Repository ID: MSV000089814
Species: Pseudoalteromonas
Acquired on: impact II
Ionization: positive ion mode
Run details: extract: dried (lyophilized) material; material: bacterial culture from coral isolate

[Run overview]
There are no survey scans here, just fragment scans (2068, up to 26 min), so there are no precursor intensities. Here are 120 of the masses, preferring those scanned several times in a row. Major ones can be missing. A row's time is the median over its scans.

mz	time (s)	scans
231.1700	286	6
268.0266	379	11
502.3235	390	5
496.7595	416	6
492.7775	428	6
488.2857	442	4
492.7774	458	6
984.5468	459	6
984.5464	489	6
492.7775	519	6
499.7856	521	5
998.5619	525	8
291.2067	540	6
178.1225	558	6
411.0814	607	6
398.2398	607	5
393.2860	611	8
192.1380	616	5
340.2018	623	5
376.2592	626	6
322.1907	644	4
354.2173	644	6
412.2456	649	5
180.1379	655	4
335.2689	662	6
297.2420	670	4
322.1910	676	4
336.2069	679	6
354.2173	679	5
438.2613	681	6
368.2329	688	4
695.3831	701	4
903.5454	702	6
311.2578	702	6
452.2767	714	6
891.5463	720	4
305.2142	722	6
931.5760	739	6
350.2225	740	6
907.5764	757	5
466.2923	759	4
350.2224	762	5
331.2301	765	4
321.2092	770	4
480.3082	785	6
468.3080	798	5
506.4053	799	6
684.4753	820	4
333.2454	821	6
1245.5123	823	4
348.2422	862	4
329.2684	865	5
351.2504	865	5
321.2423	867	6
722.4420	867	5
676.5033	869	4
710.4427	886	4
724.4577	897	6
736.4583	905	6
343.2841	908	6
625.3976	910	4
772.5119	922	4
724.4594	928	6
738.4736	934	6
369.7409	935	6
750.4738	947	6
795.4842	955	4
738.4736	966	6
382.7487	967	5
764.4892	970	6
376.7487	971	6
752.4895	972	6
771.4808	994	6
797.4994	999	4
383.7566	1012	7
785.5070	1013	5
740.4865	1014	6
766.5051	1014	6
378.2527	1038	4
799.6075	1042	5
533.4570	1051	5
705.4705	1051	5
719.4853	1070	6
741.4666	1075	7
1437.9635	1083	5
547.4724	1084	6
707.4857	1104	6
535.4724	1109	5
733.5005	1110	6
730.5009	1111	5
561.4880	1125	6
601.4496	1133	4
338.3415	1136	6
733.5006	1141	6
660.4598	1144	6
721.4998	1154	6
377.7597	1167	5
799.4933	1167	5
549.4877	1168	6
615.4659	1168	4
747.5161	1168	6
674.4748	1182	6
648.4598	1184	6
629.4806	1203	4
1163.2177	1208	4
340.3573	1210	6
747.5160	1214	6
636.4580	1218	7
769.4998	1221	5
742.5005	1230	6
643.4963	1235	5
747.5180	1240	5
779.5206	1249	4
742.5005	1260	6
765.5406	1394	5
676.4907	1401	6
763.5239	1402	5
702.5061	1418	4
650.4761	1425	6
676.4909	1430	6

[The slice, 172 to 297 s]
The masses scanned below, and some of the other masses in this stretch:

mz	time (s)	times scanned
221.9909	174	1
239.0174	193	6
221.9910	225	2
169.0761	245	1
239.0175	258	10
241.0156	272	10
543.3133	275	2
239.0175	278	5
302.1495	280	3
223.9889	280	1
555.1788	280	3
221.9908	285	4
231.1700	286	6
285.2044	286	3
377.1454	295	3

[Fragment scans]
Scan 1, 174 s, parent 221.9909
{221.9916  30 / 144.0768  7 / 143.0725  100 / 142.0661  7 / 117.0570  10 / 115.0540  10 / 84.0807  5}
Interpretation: Likely formula C10H8BrN ([M+H]+, ion C10H9BrN+).
Assigned peaks:
- 115.0540: C9H7+ (CH2BrN lost)
- 143.0725: C10H9N+•
- 221.9916: C10H9BrN+ precursor

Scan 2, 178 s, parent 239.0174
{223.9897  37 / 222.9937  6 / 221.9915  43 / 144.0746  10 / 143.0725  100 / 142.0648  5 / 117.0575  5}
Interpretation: Likely formula C10H11BrN2 ([M+H]+, ion C10H12BrN2+).
Assigned peaks:
- 143.0725: C10H9N+•
- 221.9915: C10H9BrN+ (NH3 lost)

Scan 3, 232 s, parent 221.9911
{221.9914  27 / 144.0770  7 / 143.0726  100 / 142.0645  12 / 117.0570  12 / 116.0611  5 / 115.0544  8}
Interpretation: Likely formula C10H8BrN ([M+H]+, ion C10H9BrN+).
Assigned peaks:
- 115.0544: C9H7+ (CH2BrN lost)
- 117.0570: C8H7N+•
- 142.0645: C10H8N+ (HBr lost)
- 143.0726: C10H9N+•
- 221.9914: C10H9BrN+ precursor

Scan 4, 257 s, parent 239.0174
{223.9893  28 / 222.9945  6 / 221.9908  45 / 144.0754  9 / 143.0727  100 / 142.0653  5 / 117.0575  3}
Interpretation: Likely formula C10H11BrN2 ([M+H]+, ion C10H12BrN2+). Likely class: Indoles and derivatives.
Assigned peaks:
- 143.0727: C10H9N+•
- 221.9908: C10H9BrN+ (NH3 lost)

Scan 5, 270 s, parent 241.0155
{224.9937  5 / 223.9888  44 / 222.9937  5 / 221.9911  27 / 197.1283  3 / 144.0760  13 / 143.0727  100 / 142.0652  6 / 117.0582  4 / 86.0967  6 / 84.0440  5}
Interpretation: Mass differences fit NH3 to 223.9888.

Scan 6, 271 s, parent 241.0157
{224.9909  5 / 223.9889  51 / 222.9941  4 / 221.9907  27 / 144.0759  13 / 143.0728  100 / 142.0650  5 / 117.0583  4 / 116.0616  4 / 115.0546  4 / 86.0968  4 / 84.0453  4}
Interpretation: Mass differences fit NH3 to 223.9889.

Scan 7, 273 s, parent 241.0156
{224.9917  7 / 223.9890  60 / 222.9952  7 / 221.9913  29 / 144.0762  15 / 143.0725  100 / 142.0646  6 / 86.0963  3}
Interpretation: Likely formula C10H11BrN2 ([M+H]+, ion C10H12BrN2+). Likely class: Indoles and derivatives. The selected precursor is its M+2 isotope peak.

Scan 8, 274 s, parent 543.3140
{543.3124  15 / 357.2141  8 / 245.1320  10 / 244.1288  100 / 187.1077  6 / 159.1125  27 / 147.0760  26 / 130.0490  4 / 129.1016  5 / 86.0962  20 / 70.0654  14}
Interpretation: [M+H]+ of C24H42N6O8; a weak lead is CCC(C)C(NC(=O)C(CO)NC(=O)C(N)C(C)C)C(=O)N1CCCC1C(=O)NC(CCC(N)=O)C(=O)O or something close to it.
Assigned peaks:
- 70.0654: C4H8N+
- 86.0962: C5H12N+
- 129.1016: C6H13N2O+
- 130.0490: C5H8NO3+
- 147.0760: C5H11N2O3+
- 159.1125: C7H15N2O2+
- 187.1077: C8H15N2O3+
- 244.1288: C10H18N3O4+
- 543.3124: C24H43N6O8+ precursor

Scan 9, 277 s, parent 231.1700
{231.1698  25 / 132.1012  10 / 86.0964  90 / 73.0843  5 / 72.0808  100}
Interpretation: [M+H]+ of C11H22N2O3; a weak lead is ValylIsoleucine, CCC(C)C(NC(=O)C(N)C(C)C)C(=O)O or something close to it. Likely class: Carboxylic acids and derivatives.
Assigned peaks:
- 72.0808: C4H10N+ (C7H13NO3 lost)
- 86.0964: C5H12N+ (C6H11NO3 lost)
- 132.1012: C6H14NO2+ (C5H9NO lost)
- 231.1698: C11H23N2O3+ precursor

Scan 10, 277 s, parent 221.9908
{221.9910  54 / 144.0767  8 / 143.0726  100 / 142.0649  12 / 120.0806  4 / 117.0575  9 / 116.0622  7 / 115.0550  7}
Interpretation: Likely formula C10H8BrN ([M+H]+, ion C10H9BrN+).
Assigned peaks:
- 115.0550: C9H7+ (CH2BrN lost)
- 142.0649: C10H8N+ (HBr lost)
- 143.0726: C10H9N+•
- 221.9910: C10H9BrN+ precursor

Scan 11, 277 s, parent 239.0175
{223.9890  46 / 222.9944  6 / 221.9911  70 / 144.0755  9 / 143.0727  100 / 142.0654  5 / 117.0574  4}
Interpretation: Likely formula C10H11BrN2 ([M+H]+, ion C10H12BrN2+).
Assigned peaks:
- 143.0727: C10H9N+•
- 221.9911: C10H9BrN+ (NH3 lost)

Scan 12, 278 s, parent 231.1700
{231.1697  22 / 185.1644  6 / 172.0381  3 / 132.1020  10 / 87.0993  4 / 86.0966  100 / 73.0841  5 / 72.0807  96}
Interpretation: [M+H]+ of ValylIsoleucine (C11H22N2O3); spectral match. CCC(C)C(NC(=O)C(N)C(C)C)C(=O)O The spectrum does not separate it from Leucylvaline (CC(C)CC(N)C(=O)NC(C(=O)O)C(C)C).
Assigned peaks:
- 72.0807: C4H10N+ (C7H13NO3 lost)
- 86.0966: C5H12N+ (C6H11NO3 lost)
- 132.1020: C6H14NO2+ (C5H9NO lost)
- 185.1644: C10H21N2O+ (CH2O2 lost)
- 231.1697: C11H23N2O3+ precursor

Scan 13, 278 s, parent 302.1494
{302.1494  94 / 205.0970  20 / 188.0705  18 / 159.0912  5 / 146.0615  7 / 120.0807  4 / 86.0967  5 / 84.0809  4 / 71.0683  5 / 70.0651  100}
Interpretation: Level 3: related to the [M+H]+ ion of Val-trp, CC(C)C(N)C(=O)NC(Cc1c[nH]c2ccccc12)C(=O)O, with -H2 (-2.0157 Da). So [M+H]+ of C16H19N3O3. Likely change: two fewer hydrogens (one more ring or double bond). The formula is firmer than the structure.
Assigned peaks:
- 70.0651: C4H8N+
- 84.0809: C5H10N+
- 86.0967: C5H12N+
- 120.0807: C8H10N+ (C8H10N2O3 lost)
- 159.0912: C10H11N2+ (C6H9NO3 lost)
- 188.0705: C11H10NO2+ (C5H10N2O lost)
- 205.0970: C11H13N2O2+ (C5H7NO lost)
- 302.1494: C16H20N3O3+ precursor

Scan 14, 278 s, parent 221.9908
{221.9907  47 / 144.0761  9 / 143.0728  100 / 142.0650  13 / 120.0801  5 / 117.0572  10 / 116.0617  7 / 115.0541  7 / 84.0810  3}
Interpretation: Likely formula C10H8BrN ([M+H]+, ion C10H9BrN+).
Assigned peaks:
- 115.0541: C9H7+ (CH2BrN lost)
- 117.0572: C8H7N+•
- 142.0650: C10H8N+ (HBr lost)
- 143.0728: C10H9N+•
- 221.9907: C10H9BrN+ precursor

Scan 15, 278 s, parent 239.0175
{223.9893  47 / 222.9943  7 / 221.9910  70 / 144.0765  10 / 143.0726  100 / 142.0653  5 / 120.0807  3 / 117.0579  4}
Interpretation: Likely formula C10H11BrN2 ([M+H]+, ion C10H12BrN2+).
Assigned peaks:
- 143.0726: C10H9N+•
- 221.9910: C10H9BrN+ (NH3 lost)

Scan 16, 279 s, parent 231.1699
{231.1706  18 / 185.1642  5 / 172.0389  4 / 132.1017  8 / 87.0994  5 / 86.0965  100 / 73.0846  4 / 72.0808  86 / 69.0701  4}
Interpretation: [M+H]+ of C11H22N2O3; a weak lead is ValylIsoleucine, CCC(C)C(NC(=O)C(N)C(C)C)C(=O)O or something close to it. Likely class: Carboxylic acids and derivatives.
Assigned peaks:
- 72.0808: C4H10N+ (C7H13NO3 lost)
- 86.0965: C5H12N+ (C6H11NO3 lost)
- 132.1017: C6H14NO2+ (C5H9NO lost)
- 185.1642: C10H21N2O+ (CH2O2 lost)
- 231.1706: C11H23N2O3+ precursor

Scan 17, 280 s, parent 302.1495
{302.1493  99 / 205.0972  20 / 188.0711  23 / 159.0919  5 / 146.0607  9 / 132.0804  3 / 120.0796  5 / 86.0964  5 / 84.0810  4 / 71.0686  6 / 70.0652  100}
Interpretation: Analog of Val-trp (CC(C)C(N)C(=O)NC(Cc1c[nH]c2ccccc12)C(=O)O); mass difference -2.0157, -H2. Ion C16H20N3O3+, neutral C16H19N3O3. Suggests two fewer hydrogens (one more ring or double bond). Treat the relationship as a lead only.
Assigned peaks:
- 70.0652: C4H8N+
- 84.0810: C5H10N+
- 86.0964: C5H12N+
- 132.0804: C9H10N+ (C7H10N2O3 lost)
- 146.0607: C9H8NO+ (C7H12N2O2 lost)
- 159.0919: C10H11N2+ (C6H9NO3 lost)
- 188.0711: C11H10NO2+ (C5H10N2O lost)
- 205.0972: C11H13N2O2+ (C5H7NO lost)
- 302.1493: C16H20N3O3+ precursor

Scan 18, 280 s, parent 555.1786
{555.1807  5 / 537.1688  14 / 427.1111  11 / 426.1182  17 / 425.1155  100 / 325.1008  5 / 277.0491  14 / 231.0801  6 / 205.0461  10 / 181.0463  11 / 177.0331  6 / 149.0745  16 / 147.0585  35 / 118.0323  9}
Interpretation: Mass differences fit H2O to 537.1688. Formula candidates: C28H31N2O8S+, score 0.60. The first would be C28H30N2O8S as [M+H]+. If C28H31N2O8S+: assigned product ions: 537.1688 C28H29N2O7S+, 427.1111 C25H19N2O3S+, 425.1155 C22H21N2O5S+, 205.0461 C6H9N2O6+, 181.0463 C4H9N2O6+, 149.0745 C5H13N2OS+, 147.0585 C5H11N2OS+, 118.0323 C4H8NOS+.

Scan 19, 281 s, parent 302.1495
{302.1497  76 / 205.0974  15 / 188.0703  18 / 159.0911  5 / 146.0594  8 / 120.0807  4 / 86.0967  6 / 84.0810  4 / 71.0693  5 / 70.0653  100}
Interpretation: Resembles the [M+H]+ spectrum of Val-trp (CC(C)C(N)C(=O)NC(Cc1c[nH]c2ccccc12)C(=O)O, m/z 304.1656); the precursor differs by -H2. Ion C16H20N3O3+, neutral C16H19N3O3. Reads as two fewer hydrogens (one more ring or double bond). The link is tentative.
Assigned peaks:
- 70.0653: C4H8N+
- 84.0810: C5H10N+
- 86.0967: C5H12N+
- 120.0807: C8H10N+ (C8H10N2O3 lost)
- 146.0594: C9H8NO+ (C7H12N2O2 lost)
- 159.0911: C10H11N2+ (C6H9NO3 lost)
- 188.0703: C11H10NO2+ (C5H10N2O lost)
- 205.0974: C11H13N2O2+ (C5H7NO lost)
- 302.1497: C16H20N3O3+ precursor

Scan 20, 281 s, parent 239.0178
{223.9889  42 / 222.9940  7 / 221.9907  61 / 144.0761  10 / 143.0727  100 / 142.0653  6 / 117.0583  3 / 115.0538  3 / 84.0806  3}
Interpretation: Likely formula C10H11BrN2 ([M+H]+, ion C10H12BrN2+). Likely class: Indoles and derivatives.
Assigned peaks:
- 143.0727: C10H9N+•
- 221.9907: C10H9BrN+ (NH3 lost)

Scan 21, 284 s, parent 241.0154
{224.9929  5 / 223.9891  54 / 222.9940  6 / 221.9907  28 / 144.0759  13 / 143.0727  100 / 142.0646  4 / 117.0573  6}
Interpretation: Ion formula probably C10H12BrN2+. The selected precursor is its M+2 isotope peak.

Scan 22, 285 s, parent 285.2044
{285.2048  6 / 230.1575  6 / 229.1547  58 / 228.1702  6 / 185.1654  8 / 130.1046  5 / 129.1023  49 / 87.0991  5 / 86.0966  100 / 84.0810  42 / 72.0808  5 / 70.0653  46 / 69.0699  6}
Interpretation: Low-mass fragments fit 86.0966 C5H12N+, 84.0810 C5H10N+, 70.0653 C4H8N+, 69.0699 C5H9+. Commonly read as 86.0966 (leucine or isoleucine immonium), 84.0810 (lysine or pipecolate immonium), 70.0653 (proline immonium), though other structures fit.

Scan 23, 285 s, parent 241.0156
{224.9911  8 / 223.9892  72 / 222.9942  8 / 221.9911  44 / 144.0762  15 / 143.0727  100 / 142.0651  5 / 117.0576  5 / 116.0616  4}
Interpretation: Ion formula probably C10H12BrN2+. The selected precursor is its M+2 isotope peak.

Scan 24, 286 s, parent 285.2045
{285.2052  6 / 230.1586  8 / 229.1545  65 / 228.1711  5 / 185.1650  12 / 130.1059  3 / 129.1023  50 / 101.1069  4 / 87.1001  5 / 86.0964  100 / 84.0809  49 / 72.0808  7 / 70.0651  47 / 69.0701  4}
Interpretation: Low-mass fragments fit 86.0964 C5H12N+, 84.0809 C5H10N+, 72.0808 C4H10N+, 70.0651 C4H8N+. Commonly read as 86.0964 (leucine or isoleucine immonium), 84.0809 (lysine or pipecolate immonium), 70.0651 (proline immonium), though other structures fit.

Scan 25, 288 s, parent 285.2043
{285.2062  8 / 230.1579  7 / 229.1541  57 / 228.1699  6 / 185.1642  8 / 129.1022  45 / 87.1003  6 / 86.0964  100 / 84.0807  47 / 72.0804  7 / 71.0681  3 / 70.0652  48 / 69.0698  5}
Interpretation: Low-mass fragments fit 86.0964 C5H12N+, 84.0807 C5H10N+, 72.0804 C4H10N+, 70.0652 C4H8N+. Commonly read as 86.0964 (leucine or isoleucine immonium), 84.0807 (lysine or pipecolate immonium), 70.0652 (proline immonium), though other structures fit.

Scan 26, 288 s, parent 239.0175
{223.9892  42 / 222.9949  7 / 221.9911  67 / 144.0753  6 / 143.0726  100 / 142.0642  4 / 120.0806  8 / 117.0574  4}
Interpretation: Likely formula C10H11BrN2 ([M+H]+, ion C10H12BrN2+).
Assigned peaks:
- 120.0806: C8H10N+ (C2H2BrN lost)
- 143.0726: C10H9N+•
- 221.9911: C10H9BrN+ (NH3 lost)

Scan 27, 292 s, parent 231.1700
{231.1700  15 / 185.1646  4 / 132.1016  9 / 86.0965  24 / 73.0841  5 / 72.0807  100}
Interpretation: Likely formula C11H22N2O3 ([M+H]+, ion C11H23N2O3+). Likely class: Carboxylic acids and derivatives.
Possible structures for C11H22N2O3 [M+H]+ (probability):
- 8% Valylleucine, CC(C)CC(NC(=O)C(N)C(C)C)C(=O)O
- 5% ValylIsoleucine, CCC(C)C(NC(=O)C(N)C(C)C)C(=O)O
- 87% none of these
Assigned peaks:
- 72.0807: C4H10N+ (C7H13NO3 lost)
- 86.0965: C5H12N+ (C6H11NO3 lost)
- 132.1016: C6H14NO2+ (C5H9NO lost)
- 231.1700: C11H23N2O3+ precursor

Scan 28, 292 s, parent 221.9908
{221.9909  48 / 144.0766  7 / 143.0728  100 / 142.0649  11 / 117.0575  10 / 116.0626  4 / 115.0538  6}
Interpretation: Likely formula C10H8BrN ([M+H]+, ion C10H9BrN+).
Assigned peaks:
- 115.0538: C9H7+ (CH2BrN lost)
- 142.0649: C10H8N+ (HBr lost)
- 143.0728: C10H9N+•
- 221.9909: C10H9BrN+ precursor

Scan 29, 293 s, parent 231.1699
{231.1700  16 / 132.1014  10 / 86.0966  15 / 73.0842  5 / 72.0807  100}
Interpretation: Likely formula C11H22N2O3 ([M+H]+, ion C11H23N2O3+). Likely class: Carboxylic acids and derivatives.
Possible structures for C11H22N2O3 [M+H]+ (probability):
- 8% Valylleucine, CC(C)CC(NC(=O)C(N)C(C)C)C(=O)O
- 5% ValylIsoleucine, CCC(C)C(NC(=O)C(N)C(C)C)C(=O)O
- 87% none of these
Assigned peaks:
- 72.0807: C4H10N+ (C7H13NO3 lost)
- 86.0966: C5H12N+ (C6H11NO3 lost)
- 132.1014: C6H14NO2+ (C5H9NO lost)
- 231.1700: C11H23N2O3+ precursor

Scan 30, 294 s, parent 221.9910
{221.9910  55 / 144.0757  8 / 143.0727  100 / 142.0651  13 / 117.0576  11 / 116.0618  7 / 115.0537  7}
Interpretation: Likely formula C10H8BrN ([M+H]+, ion C10H9BrN+).
Assigned peaks:
- 115.0537: C9H7+ (CH2BrN lost)
- 117.0576: C8H7N+•
- 142.0651: C10H8N+ (HBr lost)
- 143.0727: C10H9N+•
- 221.9910: C10H9BrN+ precursor

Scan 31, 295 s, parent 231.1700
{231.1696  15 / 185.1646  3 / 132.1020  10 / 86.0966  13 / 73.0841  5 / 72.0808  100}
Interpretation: Likely formula C11H22N2O3 ([M+H]+, ion C11H23N2O3+). Likely class: Carboxylic acids and derivatives.
Possible structures for C11H22N2O3 [M+H]+ (probability):
- 11% Valylleucine, CC(C)CC(NC(=O)C(N)C(C)C)C(=O)O
- 7% ValylIsoleucine, CCC(C)C(NC(=O)C(N)C(C)C)C(=O)O
- 82% none of these
Assigned peaks:
- 72.0808: C4H10N+ (C7H13NO3 lost)
- 86.0966: C5H12N+ (C6H11NO3 lost)
- 132.1020: C6H14NO2+ (C5H9NO lost)
- 231.1696: C11H23N2O3+ precursor

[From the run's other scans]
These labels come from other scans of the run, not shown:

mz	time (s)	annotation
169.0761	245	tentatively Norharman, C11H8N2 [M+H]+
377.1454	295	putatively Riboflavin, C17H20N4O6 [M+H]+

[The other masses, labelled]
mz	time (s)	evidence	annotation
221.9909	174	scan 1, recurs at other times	probably C10H8BrN [M+H]+ (perhaps background, or a peak's tail)
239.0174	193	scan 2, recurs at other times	probably C10H11BrN2 [M+H]+ (perhaps background, or a peak's tail)
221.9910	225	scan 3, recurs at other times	probably C10H8BrN [M+H]+ (perhaps background, or a peak's tail)
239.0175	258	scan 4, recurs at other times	probably C10H11BrN2 [M+H]+ (perhaps background, or a peak's tail)
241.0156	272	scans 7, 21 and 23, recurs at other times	perhaps an isotope peak of C10H12BrN2+ (perhaps background, or a peak's tail)
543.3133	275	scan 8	tentatively CCC(C)C(NC(=O)C(CO)NC(=O)C(N)C(C)C)C(=O)N1CCCC1C(=O)NC(CCC(N)=O)C(=O)O or an isomer, C24H42N6O8 [M+H]+
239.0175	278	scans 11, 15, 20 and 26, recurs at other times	probably C10H11BrN2 [M+H]+ (perhaps background, or a peak's tail)
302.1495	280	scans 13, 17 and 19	probably C16H19N3O3 [M+H]+
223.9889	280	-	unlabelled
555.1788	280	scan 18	unlabelled
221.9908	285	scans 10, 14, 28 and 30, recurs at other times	probably C10H8BrN [M+H]+ (perhaps background, or a peak's tail)
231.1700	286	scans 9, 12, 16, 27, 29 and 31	putatively ValylIsoleucine or an isomer, C11H22N2O3 [M+H]+
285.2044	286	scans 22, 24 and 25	unlabelled